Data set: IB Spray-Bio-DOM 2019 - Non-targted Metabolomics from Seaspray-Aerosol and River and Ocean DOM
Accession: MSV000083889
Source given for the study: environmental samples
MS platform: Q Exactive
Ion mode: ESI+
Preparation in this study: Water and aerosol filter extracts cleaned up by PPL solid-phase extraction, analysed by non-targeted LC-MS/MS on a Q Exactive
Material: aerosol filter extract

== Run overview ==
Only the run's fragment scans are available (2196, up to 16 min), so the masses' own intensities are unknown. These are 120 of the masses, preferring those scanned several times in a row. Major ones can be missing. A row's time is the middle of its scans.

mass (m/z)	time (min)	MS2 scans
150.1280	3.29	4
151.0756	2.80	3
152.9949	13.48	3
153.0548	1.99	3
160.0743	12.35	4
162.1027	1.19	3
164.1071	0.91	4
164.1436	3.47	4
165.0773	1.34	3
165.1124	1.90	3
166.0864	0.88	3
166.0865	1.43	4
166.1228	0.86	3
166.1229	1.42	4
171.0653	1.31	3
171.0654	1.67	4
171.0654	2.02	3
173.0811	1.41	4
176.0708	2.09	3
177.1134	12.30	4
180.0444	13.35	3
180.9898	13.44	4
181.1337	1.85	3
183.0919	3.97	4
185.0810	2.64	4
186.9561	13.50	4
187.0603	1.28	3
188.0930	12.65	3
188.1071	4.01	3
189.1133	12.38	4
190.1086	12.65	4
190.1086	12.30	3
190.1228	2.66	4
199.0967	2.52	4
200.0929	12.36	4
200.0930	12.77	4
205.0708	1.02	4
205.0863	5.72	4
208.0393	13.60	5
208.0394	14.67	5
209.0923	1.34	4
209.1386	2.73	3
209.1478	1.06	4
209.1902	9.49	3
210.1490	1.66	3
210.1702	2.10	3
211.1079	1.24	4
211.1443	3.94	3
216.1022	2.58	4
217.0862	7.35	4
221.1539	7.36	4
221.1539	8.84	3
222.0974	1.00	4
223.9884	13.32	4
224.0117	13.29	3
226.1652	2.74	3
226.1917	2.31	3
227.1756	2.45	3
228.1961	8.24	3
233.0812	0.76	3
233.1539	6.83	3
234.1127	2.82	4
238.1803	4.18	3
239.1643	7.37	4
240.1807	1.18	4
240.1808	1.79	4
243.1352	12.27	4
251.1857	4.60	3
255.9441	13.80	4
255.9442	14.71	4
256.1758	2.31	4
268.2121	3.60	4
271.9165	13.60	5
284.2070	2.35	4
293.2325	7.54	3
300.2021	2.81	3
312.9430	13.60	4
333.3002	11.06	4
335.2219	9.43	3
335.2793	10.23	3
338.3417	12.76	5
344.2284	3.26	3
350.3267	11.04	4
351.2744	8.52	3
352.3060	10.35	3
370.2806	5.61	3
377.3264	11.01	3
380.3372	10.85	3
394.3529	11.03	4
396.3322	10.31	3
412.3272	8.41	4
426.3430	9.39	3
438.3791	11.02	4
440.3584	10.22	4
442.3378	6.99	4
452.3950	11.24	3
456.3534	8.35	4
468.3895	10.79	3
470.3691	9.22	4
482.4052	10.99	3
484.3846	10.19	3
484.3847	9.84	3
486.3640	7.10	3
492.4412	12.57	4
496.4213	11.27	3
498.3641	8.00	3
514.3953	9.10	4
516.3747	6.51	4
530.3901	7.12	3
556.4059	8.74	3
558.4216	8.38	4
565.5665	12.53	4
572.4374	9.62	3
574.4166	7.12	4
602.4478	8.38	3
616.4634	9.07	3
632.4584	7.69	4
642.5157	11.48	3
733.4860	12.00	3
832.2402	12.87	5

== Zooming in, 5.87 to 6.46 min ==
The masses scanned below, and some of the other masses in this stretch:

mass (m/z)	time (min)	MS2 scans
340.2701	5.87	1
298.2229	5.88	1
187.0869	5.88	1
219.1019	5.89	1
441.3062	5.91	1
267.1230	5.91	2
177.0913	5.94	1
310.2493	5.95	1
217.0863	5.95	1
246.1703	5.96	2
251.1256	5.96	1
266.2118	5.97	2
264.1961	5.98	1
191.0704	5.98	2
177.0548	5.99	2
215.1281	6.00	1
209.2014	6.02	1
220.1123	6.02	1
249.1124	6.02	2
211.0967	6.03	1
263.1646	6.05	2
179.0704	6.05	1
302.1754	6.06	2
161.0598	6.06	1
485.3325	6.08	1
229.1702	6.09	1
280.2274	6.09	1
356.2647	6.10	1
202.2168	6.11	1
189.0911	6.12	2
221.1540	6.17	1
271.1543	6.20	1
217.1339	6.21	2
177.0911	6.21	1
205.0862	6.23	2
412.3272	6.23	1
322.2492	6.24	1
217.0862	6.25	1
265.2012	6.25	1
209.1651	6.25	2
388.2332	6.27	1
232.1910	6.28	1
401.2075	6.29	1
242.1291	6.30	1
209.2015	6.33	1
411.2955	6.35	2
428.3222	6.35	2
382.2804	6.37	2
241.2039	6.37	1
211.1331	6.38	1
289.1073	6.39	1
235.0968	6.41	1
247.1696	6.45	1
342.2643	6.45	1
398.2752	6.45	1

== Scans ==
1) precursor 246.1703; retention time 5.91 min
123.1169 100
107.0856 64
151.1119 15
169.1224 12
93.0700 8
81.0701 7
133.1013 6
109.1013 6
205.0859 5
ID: Composition C12H24NO4+; not identified further. Likely class: Prenol lipids.
Annotated peaks:
- 81.0701 C6H9+ (C6H15NO4 lost)
- 93.0700 C7H9+
- 107.0856 C8H11+
- 109.1013 C8H13+ (C4H11NO4 lost)
- 123.1169 C9H15+ (C3H9NO4 lost)
- 133.1013 C10H13+
- 151.1119 C10H15O+
- 169.1224 C10H17O2+ (C2H7NO2 lost)

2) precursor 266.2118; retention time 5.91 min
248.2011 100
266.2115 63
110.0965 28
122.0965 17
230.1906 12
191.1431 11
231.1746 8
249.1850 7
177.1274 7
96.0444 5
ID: Likely formula C16H27NO2 ([M+H]+, ion C16H28NO2+).
Annotated peaks:
- 96.0444 C5H6NO+ (C11H22O lost)
- 110.0965 C7H12N+ (C9H16O2 lost)
- 122.0965 C8H12N+ (C8H16O2 lost)
- 177.1274 C12H17O+ (C4H11NO lost)
- 191.1431 C13H19O+ (C3H9NO lost)
- 230.1906 C16H24N+ (2 H2O lost)
- 231.1746 C16H23O+ (H2O + NH3 lost)
- 248.2011 C16H26NO+ (H2O lost)
- 249.1850 C16H25O2+ (NH3 lost)
- 266.2115 C16H28NO2+ (precursor)

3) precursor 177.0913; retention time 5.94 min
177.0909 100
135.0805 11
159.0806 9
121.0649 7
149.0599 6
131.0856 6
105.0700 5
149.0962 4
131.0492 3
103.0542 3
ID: Composition C11H13O2+; not identified further.
Annotated peaks:
- 103.0542 C8H7+ (C3H6O2 lost)
- 105.0700 C8H9+ (C3H4O2 lost)
- 121.0649 C8H9O+ (C3H4O lost)
- 131.0492 C9H7O+ (C2H6O lost)
- 131.0856 C10H11+ (CH2O2 lost)
- 135.0805 C9H11O+ (C2H2O lost)
- 149.0599 C9H9O2+ (C2H4 lost)
- 149.0962 C10H13O+ (CO lost)
- 159.0806 C11H11O+ (H2O lost)
- 177.0909 C11H13O2+ (precursor)

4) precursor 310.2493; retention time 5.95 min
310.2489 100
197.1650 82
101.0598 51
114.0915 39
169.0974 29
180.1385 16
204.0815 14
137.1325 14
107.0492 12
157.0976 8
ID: Composition C17H32N3O2+; not identified further.
Annotated peaks:
- 101.0598 C5H9O2+
- 107.0492 C7H7O+
- 114.0915 C6H12NO+ (C11H20N2O lost)
- 137.1325 C10H17+ (C7H15N3O2 lost)
- 157.0976 C7H13N2O2+ (C10H19N lost)
- 169.0974 C8H13N2O2+ (C9H19N lost)
- 180.1385 C11H18NO+ (C6H14N2O lost)
- 197.1650 C11H21N2O+ (C6H11NO lost)
- 310.2489 C17H32N3O2+ (precursor)

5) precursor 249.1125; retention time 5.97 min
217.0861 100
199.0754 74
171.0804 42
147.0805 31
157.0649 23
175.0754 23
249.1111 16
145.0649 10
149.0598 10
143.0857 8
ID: Likely formula C14H16O4 ([M+H]+, ion C14H17O4+).
Annotated peaks:
- 143.0857 C11H11+ (C3H6O4 lost)
- 145.0649 C10H9O+ (C4H8O3 lost)
- 147.0805 C10H11O+ (C4H6O3 lost)
- 149.0598 C9H9O2+ (C5H8O2 lost)
- 157.0649 C11H9O+ (C3H8O3 lost)
- 171.0804 C12H11O+ (C2H6O3 lost)
- 175.0754 C11H11O2+ (C3H6O2 lost)
- 199.0754 C13H11O2+
- 217.0861 C13H13O3+ (CH4O lost)
- 249.1111 C14H17O4+ (precursor)

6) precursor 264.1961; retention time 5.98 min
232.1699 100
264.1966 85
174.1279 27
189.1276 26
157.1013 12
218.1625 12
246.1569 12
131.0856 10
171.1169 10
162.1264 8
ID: Likely formula C16H25NO2 ([M+H]+, ion C16H26NO2+).
Annotated peaks:
- 131.0856 C10H11+ (C6H15NO2 lost)
- 171.1169 C13H15+
- 174.1279 C12H16N+ (C4H10O2 lost)
- 189.1276 C13H17O+ (C3H9NO lost)
- 232.1699 C15H22NO+ (CH4O lost)
- 264.1966 C16H26NO2+ (precursor)

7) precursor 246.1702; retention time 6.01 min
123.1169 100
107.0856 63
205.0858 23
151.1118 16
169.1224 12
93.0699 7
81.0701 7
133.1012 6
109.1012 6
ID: Likely formula C12H20O4 ([M+NH4]+, ion C12H24NO4+).
Annotated peaks:
- 81.0701 C6H9+ (C6H15NO4 lost)
- 93.0699 C7H9+
- 107.0856 C8H11+
- 109.1012 C8H13+ (C4H11NO4 lost)
- 123.1169 C9H15+ (C3H9NO4 lost)
- 133.1012 C10H13+
- 151.1118 C10H15O+
- 169.1224 C10H17O2+ (C2H7NO2 lost)

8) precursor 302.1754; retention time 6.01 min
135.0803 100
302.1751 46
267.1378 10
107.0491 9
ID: Composition C18H24NO3+; not identified further. Likely class: Benzene and substituted derivatives.
Annotated peaks:
- 107.0491 C7H7O+ (C11H17NO2 lost)
- 135.0803 C9H11O+ (C9H13NO2 lost)
- 267.1378 C18H19O2+ (H2O + NH3 lost)
- 302.1751 C18H24NO3+ (precursor)

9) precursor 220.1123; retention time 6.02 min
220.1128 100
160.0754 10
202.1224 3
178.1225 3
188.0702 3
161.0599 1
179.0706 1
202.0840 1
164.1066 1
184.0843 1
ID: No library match. No formula scored well.

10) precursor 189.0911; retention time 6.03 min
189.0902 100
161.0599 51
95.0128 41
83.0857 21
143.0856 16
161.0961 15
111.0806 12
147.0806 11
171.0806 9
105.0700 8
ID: Composition C12H13O2+; not identified further.
Annotated peaks:
- 95.0128 C5H3O2+ (C7H10 lost)
- 105.0700 C8H9+ (C4H4O2 lost)
- 143.0856 C11H11+ (CH2O2 lost)
- 147.0806 C10H11O+ (C2H2O lost)
- 161.0599 C10H9O2+ (C2H4 lost)
- 161.0961 C11H13O+ (CO lost)
- 171.0806 C12H11O+ (H2O lost)
- 189.0902 C12H13O2+ (precursor)

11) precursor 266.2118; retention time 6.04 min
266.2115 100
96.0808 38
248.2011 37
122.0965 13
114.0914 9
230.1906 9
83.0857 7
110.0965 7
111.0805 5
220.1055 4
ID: Composition C16H28NO2+; not identified further.
Annotated peaks:
- 83.0857 C6H11+ (C10H17NO2 lost)
- 96.0808 C6H10N+ (C10H18O2 lost)
- 110.0965 C7H12N+ (C9H16O2 lost)
- 111.0805 C7H11O+ (C9H17NO lost)
- 114.0914 C6H12NO+ (C10H16O lost)
- 122.0965 C8H12N+ (C8H16O2 lost)
- 230.1906 C16H24N+ (2 H2O lost)
- 248.2011 C16H26NO+ (H2O lost)
- 266.2115 C16H28NO2+ (precursor)

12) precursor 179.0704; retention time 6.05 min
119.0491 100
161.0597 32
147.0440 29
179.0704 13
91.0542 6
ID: [M+H]+ of C10H10O3. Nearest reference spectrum Coniferyl aldehyde, C(=CC=O)c1ccc(O)c(OC)c1; the fit is partial, so an isomer is as likely. Class: Phenols.
Annotated peaks:
- 91.0542 C7H7+ (C3H4O3 lost)
- 119.0491 C8H7O+ (C2H4O2 lost)
- 147.0440 C9H7O2+ (CH4O lost)
- 161.0597 C10H9O2+ (H2O lost)
- 179.0704 C10H11O3+ (precursor)

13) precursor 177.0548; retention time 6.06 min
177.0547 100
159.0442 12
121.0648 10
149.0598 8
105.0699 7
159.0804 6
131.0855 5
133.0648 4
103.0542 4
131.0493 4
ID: Composition C10H9O3+; not identified further.
Annotated peaks:
- 103.0542 C8H7+ (C2H2O3 lost)
- 105.0699 C8H9+ (C2O3 lost)
- 121.0648 C8H9O+ (C2O2 lost)
- 131.0493 C9H7O+ (CH2O2 lost)
- 133.0648 C9H9O+ (CO2 lost)
- 149.0598 C9H9O2+ (CO lost)
- 159.0442 C10H7O2+ (H2O lost)
- 177.0547 C10H9O3+ (precursor)

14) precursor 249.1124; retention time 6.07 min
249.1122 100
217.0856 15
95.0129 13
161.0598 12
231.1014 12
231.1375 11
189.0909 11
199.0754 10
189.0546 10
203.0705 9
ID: Composition C14H17O4+; not identified further.
Annotated peaks:
- 95.0129 C5H3O2+ (C9H14O2 lost)
- 161.0598 C10H9O2+ (C4H8O2 lost)
- 189.0546 C11H9O3+ (C3H8O lost)
- 189.0909 C12H13O2+ (C2H4O2 lost)
- 199.0754 C13H11O2+
- 203.0705 C12H11O3+ (C2H6O lost)
- 217.0856 C13H13O3+ (CH4O lost)
- 231.1014 C14H15O3+ (H2O lost)
- 249.1122 C14H17O4+ (precursor)

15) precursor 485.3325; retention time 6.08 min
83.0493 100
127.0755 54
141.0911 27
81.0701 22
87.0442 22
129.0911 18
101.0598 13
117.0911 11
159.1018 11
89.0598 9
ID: Likely formula C23H48O10 ([M+H]+, ion C23H49O10+). Likely class: Organooxygen compounds.
Annotated peaks:
- 81.0701 C6H9+
- 83.0493 C5H7O+
- 87.0442 C4H7O2+
- 89.0598 C4H9O2+
- 101.0598 C5H9O2+
- 117.0911 C6H13O2+
- 127.0755 C7H11O2+
- 129.0911 C7H13O2+
- 141.0911 C8H13O2+
- 159.1018 C8H15O3+

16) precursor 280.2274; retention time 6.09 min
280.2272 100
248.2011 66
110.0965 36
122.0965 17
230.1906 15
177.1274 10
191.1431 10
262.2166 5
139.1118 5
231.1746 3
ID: Composition C17H30NO2+; not identified further.
Annotated peaks:
- 110.0965 C7H12N+ (C10H18O2 lost)
- 122.0965 C8H12N+ (C9H18O2 lost)
- 139.1118 C9H15O+ (C8H15NO lost)
- 177.1274 C12H17O+ (C5H13NO lost)
- 191.1431 C13H19O+ (C4H11NO lost)
- 230.1906 C16H24N+
- 231.1746 C16H23O+
- 248.2011 C16H26NO+ (CH4O lost)
- 262.2166 C17H28NO+ (H2O lost)
- 280.2272 C17H30NO2+ (precursor)

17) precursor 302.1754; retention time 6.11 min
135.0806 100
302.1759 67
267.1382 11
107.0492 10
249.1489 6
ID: Composition C18H24NO3+; not identified further. Likely class: Benzene and substituted derivatives.
Annotated peaks:
- 107.0492 C7H7O+ (C11H17NO2 lost)
- 135.0806 C9H11O+ (C9H13NO2 lost)
- 249.1489 C15H21O3+ (C3H3N lost)
- 267.1382 C18H19O2+ (H2O + NH3 lost)
- 302.1759 C18H24NO3+ (precursor)

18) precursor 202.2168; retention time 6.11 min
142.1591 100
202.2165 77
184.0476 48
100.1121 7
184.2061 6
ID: Likely formula C12H27NO ([M+H]+, ion C12H28NO+).
Annotated peaks:
- 100.1121 C6H14N+ (C6H14O lost)
- 142.1591 C9H20N+ (C3H8O lost)
- 184.2061 C12H26N+ (H2O lost)
- 202.2165 C12H28NO+ (precursor)

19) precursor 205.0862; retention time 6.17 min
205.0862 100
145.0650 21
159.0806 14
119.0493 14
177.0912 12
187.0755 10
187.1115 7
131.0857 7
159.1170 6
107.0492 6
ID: Composition C12H13O3+; not identified further.
Annotated peaks:
- 107.0492 C7H7O+ (C5H6O2 lost)
- 119.0493 C8H7O+ (C4H6O2 lost)
- 131.0857 C10H11+ (C2H2O3 lost)
- 145.0650 C10H9O+ (C2H4O2 lost)
- 159.0806 C11H11O+ (CH2O2 lost)
- 177.0912 C11H13O2+ (CO lost)
- 187.0755 C12H11O2+ (H2O lost)
- 205.0862 C12H13O3+ (precursor)

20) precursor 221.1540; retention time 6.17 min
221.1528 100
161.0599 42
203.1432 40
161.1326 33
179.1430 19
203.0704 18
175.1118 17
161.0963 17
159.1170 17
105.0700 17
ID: Composition C14H21O2+; not identified further.
Annotated peaks:
- 105.0700 C8H9+ (C6H12O2 lost)
- 159.1170 C12H15+ (C2H6O2 lost)
- 161.0963 C11H13O+ (C3H8O lost)
- 161.1326 C12H17+ (C2H4O2 lost)
- 175.1118 C12H15O+ (C2H6O lost)
- 179.1430 C12H19O+ (C2H2O lost)
- 203.1432 C14H19O+ (H2O lost)
- 221.1528 C14H21O2+ (precursor)

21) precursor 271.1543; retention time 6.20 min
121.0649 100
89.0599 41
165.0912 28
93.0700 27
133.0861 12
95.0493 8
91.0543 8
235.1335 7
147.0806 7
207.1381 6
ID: Composition C14H23O5+; not identified further. Likely class: Phenol ethers.
Annotated peaks:
- 89.0599 C4H9O2+ (C10H14O3 lost)
- 91.0543 C7H7+ (C7H16O5 lost)
- 93.0700 C7H9+ (C7H14O5 lost)
- 95.0493 C6H7O+ (C8H16O4 lost)
- 121.0649 C8H9O+ (C6H14O4 lost)
- 133.0861 C6H13O3+ (C8H10O2 lost)
- 147.0806 C10H11O+
- 165.0912 C10H13O2+ (C4H10O3 lost)
- 207.1381 C13H19O2+ (CH2O2 + H2O lost)
- 235.1335 C14H19O3+ (2 H2O lost)

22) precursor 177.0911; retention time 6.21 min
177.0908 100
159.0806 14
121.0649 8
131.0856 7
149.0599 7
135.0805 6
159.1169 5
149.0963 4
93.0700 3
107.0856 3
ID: Composition C11H13O2+; not identified further.
Annotated peaks:
- 93.0700 C7H9+ (C4H4O2 lost)
- 107.0856 C8H11+ (C3H2O2 lost)
- 121.0649 C8H9O+ (C3H4O lost)
- 131.0856 C10H11+ (CH2O2 lost)
- 135.0805 C9H11O+ (C2H2O lost)
- 149.0599 C9H9O2+ (C2H4 lost)
- 149.0963 C10H13O+ (CO lost)
- 159.0806 C11H11O+ (H2O lost)
- 177.0908 C11H13O2+ (precursor)

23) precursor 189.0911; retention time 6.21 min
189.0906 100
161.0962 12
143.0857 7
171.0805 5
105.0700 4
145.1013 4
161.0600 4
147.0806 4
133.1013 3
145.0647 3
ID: Composition C12H13O2+; not identified further.
Annotated peaks:
- 105.0700 C8H9+ (C4H4O2 lost)
- 133.1013 C10H13+ (C2O2 lost)
- 143.0857 C11H11+ (CH2O2 lost)
- 145.0647 C10H9O+ (C2H4O lost)
- 145.1013 C11H13+ (CO2 lost)
- 147.0806 C10H11O+ (C2H2O lost)
- 161.0600 C10H9O2+ (C2H4 lost)
- 161.0962 C11H13O+ (CO lost)
- 171.0805 C12H11O+ (H2O lost)
- 189.0906 C12H13O2+ (precursor)

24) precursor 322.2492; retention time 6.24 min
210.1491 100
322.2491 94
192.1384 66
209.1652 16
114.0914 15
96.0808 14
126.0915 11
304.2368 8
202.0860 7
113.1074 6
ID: Likely formula C18H31N3O2 ([M+H]+, ion C18H32N3O2+).
Annotated peaks:
- 96.0808 C6H10N+
- 113.1074 C6H13N2+
- 114.0914 C6H12NO+
- 126.0915 C7H12NO+ (C11H20N2O lost)
- 192.1384 C12H18NO+ (C6H14N2O lost)
- 209.1652 C12H21N2O+ (C6H11NO lost)
- 210.1491 C12H20NO2+ (C6H12N2 lost)
- 322.2491 C18H32N3O2+ (precursor)

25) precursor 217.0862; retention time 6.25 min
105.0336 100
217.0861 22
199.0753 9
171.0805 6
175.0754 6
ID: Composition C13H13O3+; not identified further.
Annotated peaks:
- 105.0336 C7H5O+ (C6H8O2 lost)
- 171.0805 C12H11O+ (CH2O2 lost)
- 175.0754 C11H11O2+ (C2H2O lost)
- 199.0753 C13H11O2+ (H2O lost)
- 217.0861 C13H13O3+ (precursor)

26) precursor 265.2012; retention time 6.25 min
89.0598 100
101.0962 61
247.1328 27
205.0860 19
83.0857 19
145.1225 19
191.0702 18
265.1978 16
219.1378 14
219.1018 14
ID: Likely formula C13H28O5 ([M+H]+, ion C13H29O5+). Likely class: Organooxygen compounds.
Annotated peaks:
- 83.0857 C6H11+
- 89.0598 C4H9O2+ (C9H20O3 lost)
- 101.0962 C6H13O+ (C7H16O4 lost)
- 145.1225 C8H17O2+ (C5H12O3 lost)

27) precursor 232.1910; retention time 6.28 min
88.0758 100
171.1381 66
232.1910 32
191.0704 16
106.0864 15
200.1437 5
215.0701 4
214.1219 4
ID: Likely formula C12H25NO3 ([M+H]+, ion C12H26NO3+). Likely class: Fatty Acyls.
Annotated peaks:
- 88.0758 C4H10NO+ (C8H16O2 lost)
- 106.0864 C4H12NO2+ (C8H14O lost)
- 171.1381 C10H19O2+ (C2H7NO lost)
- 232.1910 C12H26NO3+ (precursor)
Structure candidates for C12H25NO3 [M+H]+, most likely first:
- N,N-bis(2-hydroxyethyl)octanamide, CCCCCCCC(=O)N(CCO)CCO: 0.41
- 2-(2-hydroxyethylamino)ethyl octanoate, CCCCCCCC(=O)OCCNCCO: 0.20
- other: 0.39

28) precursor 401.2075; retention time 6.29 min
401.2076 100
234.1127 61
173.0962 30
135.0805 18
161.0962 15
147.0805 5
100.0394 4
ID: Likely formula C22H28N2O5 ([M+H]+, ion C22H29N2O5+).
Annotated peaks:
- 100.0394 C4H6NO2+
- 135.0805 C9H11O+
- 147.0805 C10H11O+
- 161.0962 C11H13O+
- 173.0962 C12H13O+
- 234.1127 C13H16NO3+ (C9H13NO2 lost)
- 401.2076 C22H29N2O5+ (precursor)
Structure candidates for C22H28N2O5 [M+H]+, most likely first:
- CC(Cc1ccc(OCC2CNC(=O)O2)cc1)NCC(O)COc1ccccc1 (in silico): 0.20
- other: 0.80

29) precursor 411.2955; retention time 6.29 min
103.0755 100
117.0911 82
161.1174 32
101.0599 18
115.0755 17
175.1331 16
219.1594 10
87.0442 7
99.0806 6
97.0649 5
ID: Likely formula C20H42O8 ([M+H]+, ion C20H43O8+).
Annotated peaks:
- 87.0442 C4H7O2+
- 97.0649 C6H9O+
- 99.0806 C6H11O+
- 101.0599 C5H9O2+
- 103.0755 C5H11O2+
- 115.0755 C6H11O2+
- 117.0911 C6H13O2+
- 161.1174 C8H17O3+
- 175.1331 C9H19O3+
- 219.1594 C11H23O4+ (C9H20O4 lost)
Structure candidates for C20H42O8 [M+H]+, most likely first:
- CC(O)COC(C)COC(C)COC(C)COC(C)COC(C)COCCO (in silico): 0.06
- CC(CO)OCC(C)OCC(C)OCC(C)OCC(C)OCC(C)OCCO (in silico): 0.05
- CCOCC(O)COC(C)COC(C)COC(C)COC(C)COC(C)CO: 0.03
- other: 0.86

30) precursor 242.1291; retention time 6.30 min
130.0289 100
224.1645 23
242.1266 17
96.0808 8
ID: Likely formula C14H15N3O ([M+H]+, ion C14H16N3O+).
Annotated peaks:
- 96.0808 C6H10N+ (C8H6N2O lost)
- 242.1266 C14H16N3O+ (precursor)

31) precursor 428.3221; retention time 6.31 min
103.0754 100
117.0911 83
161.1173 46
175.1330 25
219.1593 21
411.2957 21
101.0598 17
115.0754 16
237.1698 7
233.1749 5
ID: Appears at about the same time as scan 29, and the two masses fit one molecule, C20H42O8, as [M+H]+ there and [M+NH4]+ here. So this ion is probably C20H46NO8+.
Annotated peaks:
- 101.0598 C5H9O2+
- 103.0754 C5H11O2+
- 115.0754 C6H11O2+
- 117.0911 C6H13O2+
- 161.1173 C8H17O3+
- 175.1330 C9H19O3+
- 219.1593 C11H23O4+
- 233.1749 C12H25O4+
- 237.1698 C11H25O5+ (C9H21NO3 lost)
- 411.2957 C20H43O8+ (NH3 lost)

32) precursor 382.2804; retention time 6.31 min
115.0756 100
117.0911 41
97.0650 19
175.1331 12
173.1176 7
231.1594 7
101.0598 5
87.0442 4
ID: Likely formula C18H36O7 ([M+NH4]+, ion C18H40NO7+). Likely class: Organooxygen compounds.
Annotated peaks:
- 87.0442 C4H7O2+
- 97.0650 C6H9O+
- 101.0598 C5H9O2+
- 115.0756 C6H11O2+
- 117.0911 C6H13O2+
- 173.1176 C9H17O3+
- 175.1331 C9H19O3+
Structure candidates for C18H36O7 [M+NH4]+, most likely first:
- CC(O)COC(C)COC(C)COC(C)COC(C)COCC1CO1 (in silico): 0.07
- CC(O)COC(C)COCC(C)OCC(C)OCC1COC(C)(C)O1: 0.04
- CC(=O)COCC(C)OCC(C)OCC(C)OCC(C)OCC(C)O (in silico): 0.03
- other: 0.86

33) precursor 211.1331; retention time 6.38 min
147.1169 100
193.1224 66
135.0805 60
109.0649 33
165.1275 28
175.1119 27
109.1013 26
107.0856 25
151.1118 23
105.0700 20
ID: Likely formula C12H18O3 ([M+H]+, ion C12H19O3+).
Annotated peaks:
- 105.0700 C8H9+ (C4H10O3 lost)
- 107.0856 C8H11+ (C4H8O3 lost)
- 109.0649 C7H9O+ (C5H10O2 lost)
- 109.1013 C8H13+ (C4H6O3 lost)
- 135.0805 C9H11O+ (C3H8O2 lost)
- 147.1169 C11H15+ (CH2O2 + H2O lost)
- 151.1118 C10H15O+ (C2H4O2 lost)
- 165.1275 C11H17O+ (CH2O2 lost)
- 175.1119 C12H15O+ (2 H2O lost)
- 193.1224 C12H17O2+ (H2O lost)

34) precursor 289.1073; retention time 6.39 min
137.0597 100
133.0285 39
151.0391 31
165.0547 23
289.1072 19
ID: Likely formula C16H16O5 ([M+H]+, ion C16H17O5+). Likely class: Stilbenes.
Annotated peaks:
- 133.0285 C8H5O2+ (C8H12O3 lost)
- 137.0597 C8H9O2+ (C8H8O3 lost)
- 151.0391 C8H7O3+ (C8H10O2 lost)
- 165.0547 C9H9O3+ (C7H8O2 lost)
- 289.1072 C16H17O5+ (precursor)
Structure candidates for C16H16O5 [M+H]+, most likely first:
- 1,2-bis(4-hydroxy-3-methoxyphenyl)ethanone, COc1cc(CC(=O)c2ccc(O)c(OC)c2)ccc1O: 0.23
- COc1ccc(C(=O)Cc2ccc(O)c(OC)c2)c(O)c1: 0.03
- other: 0.74

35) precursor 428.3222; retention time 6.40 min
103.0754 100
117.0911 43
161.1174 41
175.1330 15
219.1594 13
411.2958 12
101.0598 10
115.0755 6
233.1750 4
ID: Appears at about the same time as scan 29, and the two masses fit one molecule, C20H42O8, as [M+H]+ there and [M+NH4]+ here. The ion is then C20H46NO8+.
Annotated peaks:
- 101.0598 C5H9O2+
- 103.0754 C5H11O2+
- 115.0755 C6H11O2+
- 117.0911 C6H13O2+
- 161.1174 C8H17O3+
- 175.1330 C9H19O3+
- 219.1594 C11H23O4+
- 233.1750 C12H25O4+
- 411.2958 C20H43O8+ (NH3 lost)

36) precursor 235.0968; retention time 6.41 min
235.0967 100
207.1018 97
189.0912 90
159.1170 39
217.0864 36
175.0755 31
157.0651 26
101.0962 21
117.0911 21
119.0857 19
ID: Composition C13H15O4+; not identified further.
Annotated peaks:
- 119.0857 C9H11+ (C4H4O4 lost)
- 157.0651 C11H9O+ (C2H6O3 lost)
- 175.0755 C11H11O2+ (C2H4O2 lost)
- 189.0912 C12H13O2+ (CH2O2 lost)
- 207.1018 C12H15O3+ (CO lost)
- 217.0864 C13H13O3+ (H2O lost)
- 235.0967 C13H15O4+ (precursor)

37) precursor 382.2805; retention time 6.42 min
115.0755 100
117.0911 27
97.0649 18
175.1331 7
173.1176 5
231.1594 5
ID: Likely formula C18H36O7 ([M+NH4]+, ion C18H40NO7+). Likely class: Organooxygen compounds.
Annotated peaks:
- 97.0649 C6H9O+
- 115.0755 C6H11O2+
- 117.0911 C6H13O2+
- 173.1176 C9H17O3+
- 175.1331 C9H19O3+
Structure candidates for C18H36O7 [M+NH4]+, most likely first:
- CC(O)COC(C)COC(C)COC(C)COC(C)COCC1CO1 (in silico): 0.07
- CC(O)COC(C)COCC(C)OCC(C)OCC1COC(C)(C)O1: 0.04
- CC(=O)COCC(C)OCC(C)OCC(C)OCC(C)OCC(C)O (in silico): 0.03
- other: 0.86

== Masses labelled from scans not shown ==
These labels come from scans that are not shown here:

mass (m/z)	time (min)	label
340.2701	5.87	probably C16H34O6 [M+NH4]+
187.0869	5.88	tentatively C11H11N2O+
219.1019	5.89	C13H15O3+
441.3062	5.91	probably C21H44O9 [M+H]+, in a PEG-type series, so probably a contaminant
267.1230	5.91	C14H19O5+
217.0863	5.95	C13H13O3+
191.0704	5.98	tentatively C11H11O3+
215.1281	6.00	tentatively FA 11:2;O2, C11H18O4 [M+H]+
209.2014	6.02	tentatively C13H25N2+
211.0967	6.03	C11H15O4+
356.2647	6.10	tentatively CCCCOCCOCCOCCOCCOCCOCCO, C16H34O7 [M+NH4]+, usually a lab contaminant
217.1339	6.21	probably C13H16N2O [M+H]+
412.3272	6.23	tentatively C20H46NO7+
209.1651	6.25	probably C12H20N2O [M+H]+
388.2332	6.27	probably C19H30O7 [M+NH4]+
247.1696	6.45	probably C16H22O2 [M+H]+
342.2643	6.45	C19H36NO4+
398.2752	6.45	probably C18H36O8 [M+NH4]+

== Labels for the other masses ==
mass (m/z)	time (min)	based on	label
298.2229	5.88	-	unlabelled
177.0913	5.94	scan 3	C11H13O2+
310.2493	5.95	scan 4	C17H32N3O2+
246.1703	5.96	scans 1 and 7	probably C12H20O4 [M+NH4]+
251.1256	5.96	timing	probably [M+Na]+ of the molecule that gives 246.1703 (C12H20O4)
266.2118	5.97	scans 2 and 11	probably C16H27NO2 [M+H]+
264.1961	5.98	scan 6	probably C16H25NO2 [M+H]+
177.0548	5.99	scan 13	C10H9O3+
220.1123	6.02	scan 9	unlabelled
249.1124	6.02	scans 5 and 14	probably C14H16O4 [M+H]+
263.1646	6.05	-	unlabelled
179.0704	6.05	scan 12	tentatively Coniferyl aldehyde or an isomer, C10H10O3 [M+H]+
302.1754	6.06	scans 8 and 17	C18H24NO3+
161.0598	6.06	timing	probably [M+H-H2O]+ of the molecule that gives 179.0704 (tentatively Coniferyl aldehyde or an isomer)
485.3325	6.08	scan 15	probably C23H48O10 [M+H]+, in a PEG-type series, so probably a contaminant
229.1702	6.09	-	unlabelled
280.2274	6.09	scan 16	C17H30NO2+
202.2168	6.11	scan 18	probably C12H27NO [M+H]+
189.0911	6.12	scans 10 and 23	C12H13O2+
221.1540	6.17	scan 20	C14H21O2+
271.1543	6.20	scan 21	C14H23O5+
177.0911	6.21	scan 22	C11H13O2+
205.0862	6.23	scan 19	C12H13O3+
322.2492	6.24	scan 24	probably C18H31N3O2 [M+H]+
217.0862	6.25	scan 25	C13H13O3+
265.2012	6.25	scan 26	probably C13H28O5 [M+H]+
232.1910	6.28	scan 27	probably C12H25NO3 [M+H]+
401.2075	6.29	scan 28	probably C22H28N2O5 [M+H]+
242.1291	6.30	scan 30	probably C14H15N3O [M+H]+
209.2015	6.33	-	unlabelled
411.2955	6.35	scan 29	probably C20H42O8 [M+H]+
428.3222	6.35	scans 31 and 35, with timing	probably [M+NH4]+ of the molecule that gives 411.2955 (C20H42O8)
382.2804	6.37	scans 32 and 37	probably C18H36O7 [M+NH4]+
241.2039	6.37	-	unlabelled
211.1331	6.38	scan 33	probably C12H18O3 [M+H]+
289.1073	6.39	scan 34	probably C16H16O5 [M+H]+
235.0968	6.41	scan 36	C13H15O4+

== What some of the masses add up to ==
- At 5.96 min, 2 masses probably come from one molecule, C12H20O4: 246.1703 [M+NH4]+ and 251.1256 [M+Na]+.
- At 6.05 min, 2 masses probably come from one molecule, tentatively Coniferyl aldehyde or an isomer (C10H10O3): 179.0704 [M+H]+ and 161.0598 [M+H-H2O]+.
- At 6.35 min, 2 masses probably come from one molecule, C20H42O8: 411.2955 [M+H]+ and 428.3222 [M+NH4]+.